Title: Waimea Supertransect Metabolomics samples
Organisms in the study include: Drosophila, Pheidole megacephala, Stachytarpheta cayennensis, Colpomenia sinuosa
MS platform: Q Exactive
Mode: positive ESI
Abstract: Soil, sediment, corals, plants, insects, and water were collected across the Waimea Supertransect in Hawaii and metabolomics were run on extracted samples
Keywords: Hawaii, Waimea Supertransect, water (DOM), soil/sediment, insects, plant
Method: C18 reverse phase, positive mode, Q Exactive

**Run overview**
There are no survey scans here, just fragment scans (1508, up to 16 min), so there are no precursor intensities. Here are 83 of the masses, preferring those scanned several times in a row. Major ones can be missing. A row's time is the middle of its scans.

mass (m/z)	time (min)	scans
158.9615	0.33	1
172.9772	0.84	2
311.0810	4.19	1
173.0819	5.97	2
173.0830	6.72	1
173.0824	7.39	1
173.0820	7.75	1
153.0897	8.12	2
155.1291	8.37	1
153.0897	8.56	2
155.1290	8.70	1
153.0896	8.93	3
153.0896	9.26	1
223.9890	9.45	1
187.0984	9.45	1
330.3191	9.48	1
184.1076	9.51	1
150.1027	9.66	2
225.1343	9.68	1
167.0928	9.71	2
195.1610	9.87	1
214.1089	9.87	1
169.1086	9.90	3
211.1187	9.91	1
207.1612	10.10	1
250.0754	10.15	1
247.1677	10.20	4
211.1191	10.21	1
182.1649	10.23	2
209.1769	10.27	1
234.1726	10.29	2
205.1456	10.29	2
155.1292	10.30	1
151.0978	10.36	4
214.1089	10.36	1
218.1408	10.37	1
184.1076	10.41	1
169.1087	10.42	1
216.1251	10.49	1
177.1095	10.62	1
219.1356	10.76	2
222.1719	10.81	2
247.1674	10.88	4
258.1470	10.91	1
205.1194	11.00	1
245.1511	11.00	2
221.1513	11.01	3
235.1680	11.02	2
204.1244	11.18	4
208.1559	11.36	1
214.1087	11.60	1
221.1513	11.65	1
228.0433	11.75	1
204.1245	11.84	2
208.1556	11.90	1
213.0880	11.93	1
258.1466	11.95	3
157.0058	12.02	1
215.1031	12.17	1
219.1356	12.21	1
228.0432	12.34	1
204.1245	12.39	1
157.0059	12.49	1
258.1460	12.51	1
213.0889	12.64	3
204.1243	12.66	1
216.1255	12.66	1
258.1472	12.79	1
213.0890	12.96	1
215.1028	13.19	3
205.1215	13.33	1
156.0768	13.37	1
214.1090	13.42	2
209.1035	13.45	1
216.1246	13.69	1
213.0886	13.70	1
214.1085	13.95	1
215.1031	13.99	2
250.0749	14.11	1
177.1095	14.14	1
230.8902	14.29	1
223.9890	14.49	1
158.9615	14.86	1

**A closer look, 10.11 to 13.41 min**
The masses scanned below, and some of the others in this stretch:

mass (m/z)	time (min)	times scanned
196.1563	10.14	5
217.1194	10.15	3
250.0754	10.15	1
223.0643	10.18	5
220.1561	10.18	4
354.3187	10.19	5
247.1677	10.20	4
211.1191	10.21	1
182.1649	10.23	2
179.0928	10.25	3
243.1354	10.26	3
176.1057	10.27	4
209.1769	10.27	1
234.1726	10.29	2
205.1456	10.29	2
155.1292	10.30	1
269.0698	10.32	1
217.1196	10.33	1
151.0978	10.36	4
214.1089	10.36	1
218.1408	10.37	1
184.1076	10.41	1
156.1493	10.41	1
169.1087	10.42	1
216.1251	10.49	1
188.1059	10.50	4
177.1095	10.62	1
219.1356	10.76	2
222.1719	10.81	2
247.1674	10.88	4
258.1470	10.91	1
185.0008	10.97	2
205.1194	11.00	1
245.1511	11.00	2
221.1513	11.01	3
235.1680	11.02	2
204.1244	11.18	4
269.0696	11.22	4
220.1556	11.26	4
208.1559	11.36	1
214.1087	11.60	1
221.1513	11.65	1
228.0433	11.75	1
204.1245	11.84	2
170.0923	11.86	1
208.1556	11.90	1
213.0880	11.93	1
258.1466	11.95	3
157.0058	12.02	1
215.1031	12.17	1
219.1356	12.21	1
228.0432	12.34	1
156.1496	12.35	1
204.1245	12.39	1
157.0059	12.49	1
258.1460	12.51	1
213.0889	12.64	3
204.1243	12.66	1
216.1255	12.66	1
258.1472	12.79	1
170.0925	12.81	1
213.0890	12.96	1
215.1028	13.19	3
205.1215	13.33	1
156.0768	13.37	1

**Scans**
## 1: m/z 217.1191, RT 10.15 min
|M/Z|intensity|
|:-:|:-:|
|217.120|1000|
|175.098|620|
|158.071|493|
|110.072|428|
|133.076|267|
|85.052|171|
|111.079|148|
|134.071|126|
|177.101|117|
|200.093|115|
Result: C10H13N6+; most likely C10H12N6 as [M+H]+. No structure assigned. Estimated probability 0.78.
Peaks: m/z 217.120 C10H13N6+ precursor; m/z 200.093 C10H10N5+ (NH3 lost); m/z 177.101 C8H11N5+•; m/z 175.098 C9H11N4+ (CH2N2 lost); m/z 158.071 C9H8N3+ (CH5N3 lost); m/z 133.076 C8H9N2+ (C2H4N4 lost); m/z 110.072 C5H8N3+

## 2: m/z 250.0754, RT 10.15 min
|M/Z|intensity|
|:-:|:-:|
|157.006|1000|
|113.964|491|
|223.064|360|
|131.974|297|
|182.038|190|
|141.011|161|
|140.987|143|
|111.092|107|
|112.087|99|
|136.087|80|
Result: Likely iron adduct ion: FeC9H19N2ONa+. Estimated probability 0.76.

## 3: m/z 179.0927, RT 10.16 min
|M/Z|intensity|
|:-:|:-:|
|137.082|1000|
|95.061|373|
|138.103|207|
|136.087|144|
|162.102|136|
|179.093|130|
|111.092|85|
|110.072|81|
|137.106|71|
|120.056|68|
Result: C8H11N4O+; most likely C8H10N4O as [M+H]+. No structure assigned. Estimated probability 0.81.
Peaks: m/z 179.093 C8H11N4O+ precursor; m/z 111.092 C6H11N2+ (C2N2O lost); m/z 110.072 C5H8N3+ (C3H3NO lost); m/z 95.061 C5H7N2+ (C3H4N2O lost)

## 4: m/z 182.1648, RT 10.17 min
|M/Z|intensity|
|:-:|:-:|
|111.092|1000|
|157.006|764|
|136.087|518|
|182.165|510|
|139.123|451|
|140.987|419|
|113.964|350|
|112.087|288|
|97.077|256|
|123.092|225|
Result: Ion formula probably C10H20N3+. The call may need more than this one scan. Estimated probability 0.54.
Peaks: m/z 182.165 C10H20N3+ precursor; m/z 139.123 C8H15N2+ (C2H5N lost); m/z 123.092 C7H11N2+ (C3H9N lost); m/z 112.087 C5H10N3+ (C5H10 lost); m/z 111.092 C6H11N2+ (C4H9N lost); m/z 97.077 C5H9N2+ (C5H11N lost)

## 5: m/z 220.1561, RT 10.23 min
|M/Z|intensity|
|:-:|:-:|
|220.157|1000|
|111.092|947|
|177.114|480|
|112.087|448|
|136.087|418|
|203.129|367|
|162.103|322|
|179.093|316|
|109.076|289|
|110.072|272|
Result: Composition C11H18N5+; not identified further. Another ion of the same compound would help confirm this. Estimated probability 0.97.
Peaks: m/z 220.157 C11H18N5+ precursor; m/z 203.129 C11H15N4+ (NH3 lost); m/z 162.103 C9H12N3+ (C2H6N2 lost); m/z 112.087 C5H10N3+; m/z 111.092 C6H11N2+; m/z 110.072 C5H8N3+; m/z 109.076 C6H9N2+

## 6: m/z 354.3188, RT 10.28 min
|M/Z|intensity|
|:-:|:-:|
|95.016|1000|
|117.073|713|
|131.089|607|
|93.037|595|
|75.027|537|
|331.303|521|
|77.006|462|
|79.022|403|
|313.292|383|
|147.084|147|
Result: Unknown.

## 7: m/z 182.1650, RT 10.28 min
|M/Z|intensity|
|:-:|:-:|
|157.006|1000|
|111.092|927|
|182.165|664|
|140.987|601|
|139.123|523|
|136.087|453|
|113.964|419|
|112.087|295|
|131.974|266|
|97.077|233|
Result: Ion formula probably C10H20N3+. The call may need more than this one scan. Estimated probability 0.78.
Peaks: m/z 182.165 C10H20N3+ precursor; m/z 139.123 C8H15N2+ (C2H5N lost); m/z 112.087 C5H10N3+ (C5H10 lost); m/z 111.092 C6H11N2+ (C4H9N lost); m/z 97.077 C5H9N2+ (C5H11N lost)

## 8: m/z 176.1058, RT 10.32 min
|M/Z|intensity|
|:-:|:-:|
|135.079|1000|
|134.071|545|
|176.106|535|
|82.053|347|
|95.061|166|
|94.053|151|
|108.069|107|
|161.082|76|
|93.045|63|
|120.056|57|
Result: No confident match or formula.

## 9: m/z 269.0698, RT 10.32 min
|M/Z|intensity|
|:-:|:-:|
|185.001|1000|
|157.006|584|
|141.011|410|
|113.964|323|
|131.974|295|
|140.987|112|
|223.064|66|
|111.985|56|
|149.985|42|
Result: Likely iron adduct ion: FeC9H17N4O2+. Estimated probability 0.64.

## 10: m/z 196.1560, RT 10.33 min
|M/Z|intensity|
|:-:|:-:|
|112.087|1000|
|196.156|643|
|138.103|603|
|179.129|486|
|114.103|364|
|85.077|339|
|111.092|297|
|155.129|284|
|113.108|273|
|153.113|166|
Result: Composition C9H18N5+; not identified further. Estimated probability 0.98.
Peaks: m/z 196.156 C9H18N5+ precursor; m/z 179.129 C9H15N4+ (NH3 lost); m/z 155.129 C7H15N4+ (C2H3N lost); m/z 153.113 C7H13N4+ (C2H5N lost); m/z 138.103 C7H12N3+ (C2H6N2 lost); m/z 114.103 C5H12N3+ (C4H6N2 lost); m/z 113.108 C6H13N2+ (C3H5N3 lost); m/z 112.087 C5H10N3+ (C4H8N2 lost); m/z 111.092 C6H11N2+ (C3H7N3 lost); m/z 85.077 C4H9N2+

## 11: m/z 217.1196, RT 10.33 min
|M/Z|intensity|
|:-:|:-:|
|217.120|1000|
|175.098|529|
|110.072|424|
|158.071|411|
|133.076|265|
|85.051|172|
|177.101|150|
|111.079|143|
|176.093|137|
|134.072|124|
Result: C10H13N6+; most likely C10H12N6 as [M+H]+. No structure assigned. Estimated probability 0.77.
Peaks: m/z 217.120 C10H13N6+ precursor; m/z 177.101 C8H11N5+•; m/z 176.093 C8H10N5+ (C2H3N lost); m/z 175.098 C9H11N4+ (CH2N2 lost); m/z 158.071 C9H8N3+ (CH5N3 lost); m/z 133.076 C8H9N2+ (C2H4N4 lost); m/z 110.072 C5H8N3+

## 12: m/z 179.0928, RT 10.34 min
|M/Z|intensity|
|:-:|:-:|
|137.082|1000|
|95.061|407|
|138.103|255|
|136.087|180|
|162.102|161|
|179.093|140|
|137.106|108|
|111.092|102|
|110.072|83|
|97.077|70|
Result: C8H11N4O+; most likely C8H10N4O as [M+H]+. No structure assigned. Estimated probability 0.86.
Peaks: m/z 179.093 C8H11N4O+ precursor; m/z 111.092 C6H11N2+ (C2N2O lost); m/z 110.072 C5H8N3+ (C3H3NO lost); m/z 97.077 C5H9N2+ (C3H2N2O lost); m/z 95.061 C5H7N2+ (C3H4N2O lost)

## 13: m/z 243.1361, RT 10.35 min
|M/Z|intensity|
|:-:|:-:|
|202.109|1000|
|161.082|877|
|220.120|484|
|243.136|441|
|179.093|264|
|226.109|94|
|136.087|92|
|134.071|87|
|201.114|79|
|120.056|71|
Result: Ion formula probably C12H15N6+. Another ion of the same compound would help confirm this. Estimated probability 0.88.
Peaks: m/z 243.136 C12H15N6+ precursor; m/z 226.109 C12H12N5+ (NH3 lost); m/z 202.109 C10H12N5+ (C2H3N lost); m/z 201.114 C11H13N4+ (CH2N2 lost); m/z 161.082 C8H9N4+ (C4H6N2 lost)

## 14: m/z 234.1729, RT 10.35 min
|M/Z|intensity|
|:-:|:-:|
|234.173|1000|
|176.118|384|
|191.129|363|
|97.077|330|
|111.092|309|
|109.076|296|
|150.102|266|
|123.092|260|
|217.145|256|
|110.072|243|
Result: Ion formula probably C12H20N5+. Another ion of the same compound would help confirm this. Estimated probability 0.58.
Peaks: m/z 234.173 C12H20N5+ precursor; m/z 217.145 C12H17N4+ (NH3 lost); m/z 191.129 C10H15N4+ (C2H5N lost); m/z 176.118 C10H14N3+ (C2H6N2 lost); m/z 150.102 C8H12N3+ (C4H8N2 lost); m/z 123.092 C7H11N2+; m/z 111.092 C6H11N2+; m/z 110.072 C5H8N3+; m/z 109.076 C6H9N2+; m/z 97.077 C5H9N2+

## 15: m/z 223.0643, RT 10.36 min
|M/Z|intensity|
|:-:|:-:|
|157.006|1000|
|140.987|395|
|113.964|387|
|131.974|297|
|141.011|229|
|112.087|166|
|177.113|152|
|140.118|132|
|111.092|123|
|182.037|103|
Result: Likely iron adduct ion: FeC8H18NONa+. Estimated probability 0.91.

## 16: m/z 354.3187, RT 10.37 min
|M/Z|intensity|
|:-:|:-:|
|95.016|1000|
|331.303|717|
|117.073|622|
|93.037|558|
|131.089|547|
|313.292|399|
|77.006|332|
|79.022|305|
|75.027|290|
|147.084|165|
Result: No confident match or formula.

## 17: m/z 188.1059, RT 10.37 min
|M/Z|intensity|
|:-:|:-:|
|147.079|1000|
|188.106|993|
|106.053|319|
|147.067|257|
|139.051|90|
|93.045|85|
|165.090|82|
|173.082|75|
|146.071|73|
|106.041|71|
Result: By mass alone: 146.071 C8H8N3+.

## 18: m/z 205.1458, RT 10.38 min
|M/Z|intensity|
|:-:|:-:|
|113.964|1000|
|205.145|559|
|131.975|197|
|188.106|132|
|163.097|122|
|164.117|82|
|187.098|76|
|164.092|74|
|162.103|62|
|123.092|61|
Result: By mass alone: 162.103 C9H12N3+, 123.092 C7H11N2+.

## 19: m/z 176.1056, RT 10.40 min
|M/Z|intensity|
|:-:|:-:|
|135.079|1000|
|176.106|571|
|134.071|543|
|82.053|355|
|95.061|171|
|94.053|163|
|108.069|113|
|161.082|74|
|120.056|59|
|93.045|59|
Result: Unknown.

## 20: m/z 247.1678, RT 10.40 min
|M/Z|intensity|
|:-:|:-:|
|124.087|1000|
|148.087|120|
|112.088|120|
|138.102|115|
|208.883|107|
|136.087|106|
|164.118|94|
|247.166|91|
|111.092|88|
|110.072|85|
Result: Ion formula probably C12H19N6+. A better scan would help confirm this. Estimated probability 0.72.
Peaks: m/z 247.166 C12H19N6+ precursor; m/z 164.118 C9H14N3+ (C3H5N3 lost); m/z 148.087 C8H10N3+ (C4H9N3 lost); m/z 138.102 C7H12N3+; m/z 112.088 C5H10N3+; m/z 111.092 C6H11N2+; m/z 110.072 C5H8N3+

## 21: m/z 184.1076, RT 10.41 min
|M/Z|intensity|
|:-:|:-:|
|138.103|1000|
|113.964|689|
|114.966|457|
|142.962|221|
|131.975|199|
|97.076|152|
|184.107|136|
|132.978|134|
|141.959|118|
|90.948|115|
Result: C8H14N3O2+; most likely C8H13N3O2 as [M+H]+. No structure assigned. Some main peaks are unassigned, so the spectrum may be mixed.

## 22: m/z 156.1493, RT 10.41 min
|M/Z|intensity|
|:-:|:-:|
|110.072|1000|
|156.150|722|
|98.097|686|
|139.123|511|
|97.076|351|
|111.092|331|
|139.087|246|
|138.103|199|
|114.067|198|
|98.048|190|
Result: C8H18N3+; most likely C8H17N3 as [M+H]+. No structure assigned. Estimated probability 0.78.
Peaks: m/z 156.150 C8H18N3+ precursor; m/z 139.123 C8H15N2+ (NH3 lost); m/z 111.092 C6H11N2+ (C2H7N lost); m/z 98.097 C6H12N+ (C2H6N2 lost); m/z 97.076 C5H9N2+ (C3H9N lost)

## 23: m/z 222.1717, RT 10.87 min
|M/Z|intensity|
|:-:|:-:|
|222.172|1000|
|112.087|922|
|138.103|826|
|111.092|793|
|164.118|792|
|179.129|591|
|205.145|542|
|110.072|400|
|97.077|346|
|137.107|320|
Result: Composition C11H20N5+; not identified further. Another ion of the same compound would help confirm this. Estimated probability 0.93.
Peaks: m/z 222.172 C11H20N5+ precursor; m/z 205.145 C11H17N4+ (NH3 lost); m/z 179.129 C9H15N4+ (C2H5N lost); m/z 164.118 C9H14N3+ (C2H6N2 lost); m/z 138.103 C7H12N3+ (C4H8N2 lost); m/z 137.107 C8H13N2+ (C3H7N3 lost); m/z 112.087 C5H10N3+; m/z 111.092 C6H11N2+; m/z 110.072 C5H8N3+; m/z 97.077 C5H9N2+

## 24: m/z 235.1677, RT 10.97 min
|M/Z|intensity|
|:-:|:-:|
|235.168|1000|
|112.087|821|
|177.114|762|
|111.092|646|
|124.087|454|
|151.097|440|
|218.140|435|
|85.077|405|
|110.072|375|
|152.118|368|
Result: Composition C11H19N6+; not identified further. Another ion of the same compound would help confirm this. Estimated probability 0.92.
Peaks: m/z 235.168 C11H19N6+ precursor; m/z 218.140 C11H16N5+ (NH3 lost); m/z 152.118 C8H14N3+ (C3H5N3 lost); m/z 151.097 C7H11N4+ (C4H8N2 lost); m/z 112.087 C5H10N3+; m/z 111.092 C6H11N2+; m/z 110.072 C5H8N3+; m/z 85.077 C4H9N2+

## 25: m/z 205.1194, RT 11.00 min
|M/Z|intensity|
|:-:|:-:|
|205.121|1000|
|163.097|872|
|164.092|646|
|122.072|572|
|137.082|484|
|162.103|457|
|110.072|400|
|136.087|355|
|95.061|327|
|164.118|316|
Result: Ion formula probably C9H13N6+. Another ion of the same compound would help confirm this. Estimated probability 0.80.
Peaks: m/z 205.121 C9H13N6+ precursor; m/z 163.097 C8H11N4+ (CH2N2 lost); m/z 110.072 C5H8N3+ (C4H5N3 lost); m/z 95.061 C5H7N2+

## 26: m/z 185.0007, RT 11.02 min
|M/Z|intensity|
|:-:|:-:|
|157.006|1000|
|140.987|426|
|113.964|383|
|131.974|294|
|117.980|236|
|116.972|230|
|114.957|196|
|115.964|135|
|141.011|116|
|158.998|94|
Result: Reads as inorganic or metal-containing ion. Estimated probability 0.80.

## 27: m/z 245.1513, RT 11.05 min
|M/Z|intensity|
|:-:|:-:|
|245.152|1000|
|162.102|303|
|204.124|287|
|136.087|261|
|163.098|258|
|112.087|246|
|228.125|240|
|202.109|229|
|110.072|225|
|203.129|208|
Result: Composition C12H17N6+; not identified further. Another ion of the same compound would help confirm this. Estimated probability 0.98.
Peaks: m/z 245.152 C12H17N6+ precursor; m/z 228.125 C12H14N5+ (NH3 lost); m/z 204.124 C10H14N5+ (C2H3N lost); m/z 203.129 C11H15N4+ (CH2N2 lost); m/z 202.109 C10H12N5+ (C2H5N lost); m/z 163.098 C8H11N4+ (C4H6N2 lost); m/z 162.102 C9H12N3+ (C3H5N3 lost); m/z 112.087 C5H10N3+; m/z 110.072 C5H8N3+

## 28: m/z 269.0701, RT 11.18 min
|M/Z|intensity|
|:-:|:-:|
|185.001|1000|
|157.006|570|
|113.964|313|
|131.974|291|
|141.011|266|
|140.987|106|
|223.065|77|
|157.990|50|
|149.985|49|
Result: Likely iron adduct ion: FeC9H17N4O2+. Estimated probability 0.64.

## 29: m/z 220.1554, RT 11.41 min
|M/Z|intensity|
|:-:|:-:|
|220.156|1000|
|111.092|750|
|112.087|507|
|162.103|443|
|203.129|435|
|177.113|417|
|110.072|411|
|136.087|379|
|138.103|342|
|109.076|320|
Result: Composition C11H18N5+; not identified further. Another ion of the same compound would help confirm this. Estimated probability 0.96.
Peaks: m/z 220.156 C11H18N5+ precursor; m/z 203.129 C11H15N4+ (NH3 lost); m/z 162.103 C9H12N3+ (C2H6N2 lost); m/z 138.103 C7H12N3+ (C4H6N2 lost); m/z 112.087 C5H10N3+; m/z 111.092 C6H11N2+; m/z 110.072 C5H8N3+; m/z 109.076 C6H9N2+

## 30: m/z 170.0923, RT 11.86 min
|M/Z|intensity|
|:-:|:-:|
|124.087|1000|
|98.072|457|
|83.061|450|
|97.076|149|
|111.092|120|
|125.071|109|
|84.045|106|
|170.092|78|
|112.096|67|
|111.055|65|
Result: C7H12N3O2+; most likely C7H11N3O2 as [M+H]+. No structure assigned. Estimated probability 0.83.
Peaks: m/z 170.092 C7H12N3O2+ precursor; m/z 125.071 C6H9N2O+ (CH3NO lost); m/z 111.092 C6H11N2+ (CHNO2 lost); m/z 111.055 C5H7N2O+ (C2H5NO lost); m/z 98.072 C4H8N3+ (C3H4O2 lost); m/z 97.076 C5H9N2+ (C2H3NO2 lost); m/z 84.045 C4H6NO+ (C3H6N2O lost); m/z 83.061 C4H7N2+ (C3H5NO2 lost)

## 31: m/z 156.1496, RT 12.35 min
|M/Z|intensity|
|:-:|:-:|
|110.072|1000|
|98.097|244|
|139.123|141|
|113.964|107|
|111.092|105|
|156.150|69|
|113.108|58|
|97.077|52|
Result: C8H18N3+; most likely C8H17N3 as [M+H]+. No structure assigned. Some main peaks are unassigned, so the spectrum may be mixed.

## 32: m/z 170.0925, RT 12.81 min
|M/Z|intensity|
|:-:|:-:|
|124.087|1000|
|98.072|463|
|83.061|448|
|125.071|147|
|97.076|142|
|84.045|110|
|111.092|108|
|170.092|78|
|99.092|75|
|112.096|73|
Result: C7H12N3O2+; most likely C7H11N3O2 as [M+H]+. No structure assigned. Estimated probability 0.83.
Peaks: m/z 170.092 C7H12N3O2+ precursor; m/z 125.071 C6H9N2O+ (CH3NO lost); m/z 111.092 C6H11N2+ (CHNO2 lost); m/z 99.092 C5H11N2+ (C2HNO2 lost); m/z 98.072 C4H8N3+ (C3H4O2 lost); m/z 97.076 C5H9N2+ (C2H3NO2 lost); m/z 84.045 C4H6NO+ (C3H6N2O lost); m/z 83.061 C4H7N2+ (C3H5NO2 lost)

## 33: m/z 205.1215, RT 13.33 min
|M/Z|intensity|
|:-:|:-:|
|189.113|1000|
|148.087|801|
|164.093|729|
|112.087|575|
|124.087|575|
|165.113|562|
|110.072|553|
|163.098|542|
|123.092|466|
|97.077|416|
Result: By mass alone: 148.087 C8H10N3+, 97.077 C5H9N2+.

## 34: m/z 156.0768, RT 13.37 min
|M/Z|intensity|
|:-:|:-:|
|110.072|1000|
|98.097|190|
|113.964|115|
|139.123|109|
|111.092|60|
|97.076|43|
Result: C6H10N3O2+; most likely C6H9N3O2 as [M+H]+. No structure assigned. Estimated probability 0.99.
Peaks: m/z 110.072 C5H8N3+ (CH2O2 lost); m/z 97.076 C5H9N2+ (CHNO2 lost)
Ranked candidates for C6H9N3O2 [M+H]+: 29% histidine, NC(Cc1c[nH]cn1)C(=O)O; 8% 2-(1H-imidazol-5-ylamino)propanoic acid, CC(Nc1cnc[nH]1)C(=O)O; 63% not listed

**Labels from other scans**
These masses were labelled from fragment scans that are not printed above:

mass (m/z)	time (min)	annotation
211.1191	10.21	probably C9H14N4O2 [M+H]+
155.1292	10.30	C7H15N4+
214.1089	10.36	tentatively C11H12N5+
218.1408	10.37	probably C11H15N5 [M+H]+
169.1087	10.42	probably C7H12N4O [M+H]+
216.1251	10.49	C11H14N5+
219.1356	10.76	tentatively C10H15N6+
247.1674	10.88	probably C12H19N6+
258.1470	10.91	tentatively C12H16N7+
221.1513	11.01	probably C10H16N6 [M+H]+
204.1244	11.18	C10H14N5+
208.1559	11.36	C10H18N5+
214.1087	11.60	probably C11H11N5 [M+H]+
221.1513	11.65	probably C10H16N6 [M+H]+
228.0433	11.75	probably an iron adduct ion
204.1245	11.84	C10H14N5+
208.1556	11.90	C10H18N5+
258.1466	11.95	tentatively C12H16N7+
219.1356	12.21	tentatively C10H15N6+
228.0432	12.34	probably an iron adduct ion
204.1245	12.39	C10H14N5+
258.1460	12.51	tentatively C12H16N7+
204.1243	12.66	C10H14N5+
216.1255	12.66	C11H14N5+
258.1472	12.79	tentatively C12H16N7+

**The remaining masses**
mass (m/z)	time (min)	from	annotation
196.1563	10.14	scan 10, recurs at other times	C9H18N5+ (perhaps background, or a peak's tail)
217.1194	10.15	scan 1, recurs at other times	probably C10H12N6 [M+H]+ (perhaps background, or a peak's tail)
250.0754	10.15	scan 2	probably an iron adduct ion
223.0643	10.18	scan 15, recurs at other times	probably an iron adduct ion (perhaps background, or a peak's tail)
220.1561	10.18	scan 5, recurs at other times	probably C11H18N5+ (perhaps background, or a peak's tail)
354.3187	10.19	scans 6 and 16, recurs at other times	unknown (perhaps background, or a peak's tail)
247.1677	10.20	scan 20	tentatively C12H19N6+
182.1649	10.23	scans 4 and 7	tentatively C10H20N3+
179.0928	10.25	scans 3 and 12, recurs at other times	probably C8H10N4O [M+H]+ (perhaps background, or a peak's tail)
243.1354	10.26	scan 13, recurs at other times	tentatively C12H15N6+ (perhaps background, or a peak's tail)
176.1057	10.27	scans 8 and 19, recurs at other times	unknown (perhaps background, or a peak's tail)
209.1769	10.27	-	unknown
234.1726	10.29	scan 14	tentatively C12H20N5+
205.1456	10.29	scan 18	unknown
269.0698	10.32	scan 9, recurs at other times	probably an iron adduct ion (perhaps background, or a peak's tail)
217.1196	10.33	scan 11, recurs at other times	probably C10H12N6 [M+H]+ (perhaps background, or a peak's tail)
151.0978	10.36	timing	probably [M+H-H2O]+ of the molecule that gives 169.1087 (C7H12N4O)
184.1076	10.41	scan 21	probably C8H13N3O2 [M+H]+ (the spectrum may be mixed)
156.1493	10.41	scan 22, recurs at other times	probably C8H17N3 [M+H]+ (perhaps background, or a peak's tail)
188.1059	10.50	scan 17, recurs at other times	unknown (perhaps background, or a peak's tail)
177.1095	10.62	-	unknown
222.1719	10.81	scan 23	probably C11H20N5+
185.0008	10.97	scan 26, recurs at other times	probably an inorganic or metal-containing ion (perhaps background, or a peak's tail)
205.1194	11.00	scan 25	tentatively C9H13N6+
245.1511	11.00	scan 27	probably C12H17N6+
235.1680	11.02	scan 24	probably C11H19N6+
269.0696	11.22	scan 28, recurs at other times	probably an iron adduct ion (perhaps background, or a peak's tail)
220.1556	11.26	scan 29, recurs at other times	probably C11H18N5+ (perhaps background, or a peak's tail)
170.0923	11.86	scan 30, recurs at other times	probably C7H11N3O2 [M+H]+ (perhaps background, or a peak's tail)
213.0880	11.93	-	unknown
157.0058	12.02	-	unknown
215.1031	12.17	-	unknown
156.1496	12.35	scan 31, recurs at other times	probably C8H17N3 [M+H]+ (the spectrum may be mixed) (perhaps background, or a peak's tail)
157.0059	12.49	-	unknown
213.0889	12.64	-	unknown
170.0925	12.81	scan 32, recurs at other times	probably C7H11N3O2 [M+H]+ (perhaps background, or a peak's tail)
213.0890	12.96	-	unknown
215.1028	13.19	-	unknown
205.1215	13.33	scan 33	unknown
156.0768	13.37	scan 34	probably C6H9N3O2 [M+H]+

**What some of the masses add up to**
- At 10.42 min, 2 masses probably come from one molecule, C7H12N4O: 169.1087 [M+H]+ and 151.0978 [M+H-H2O]+.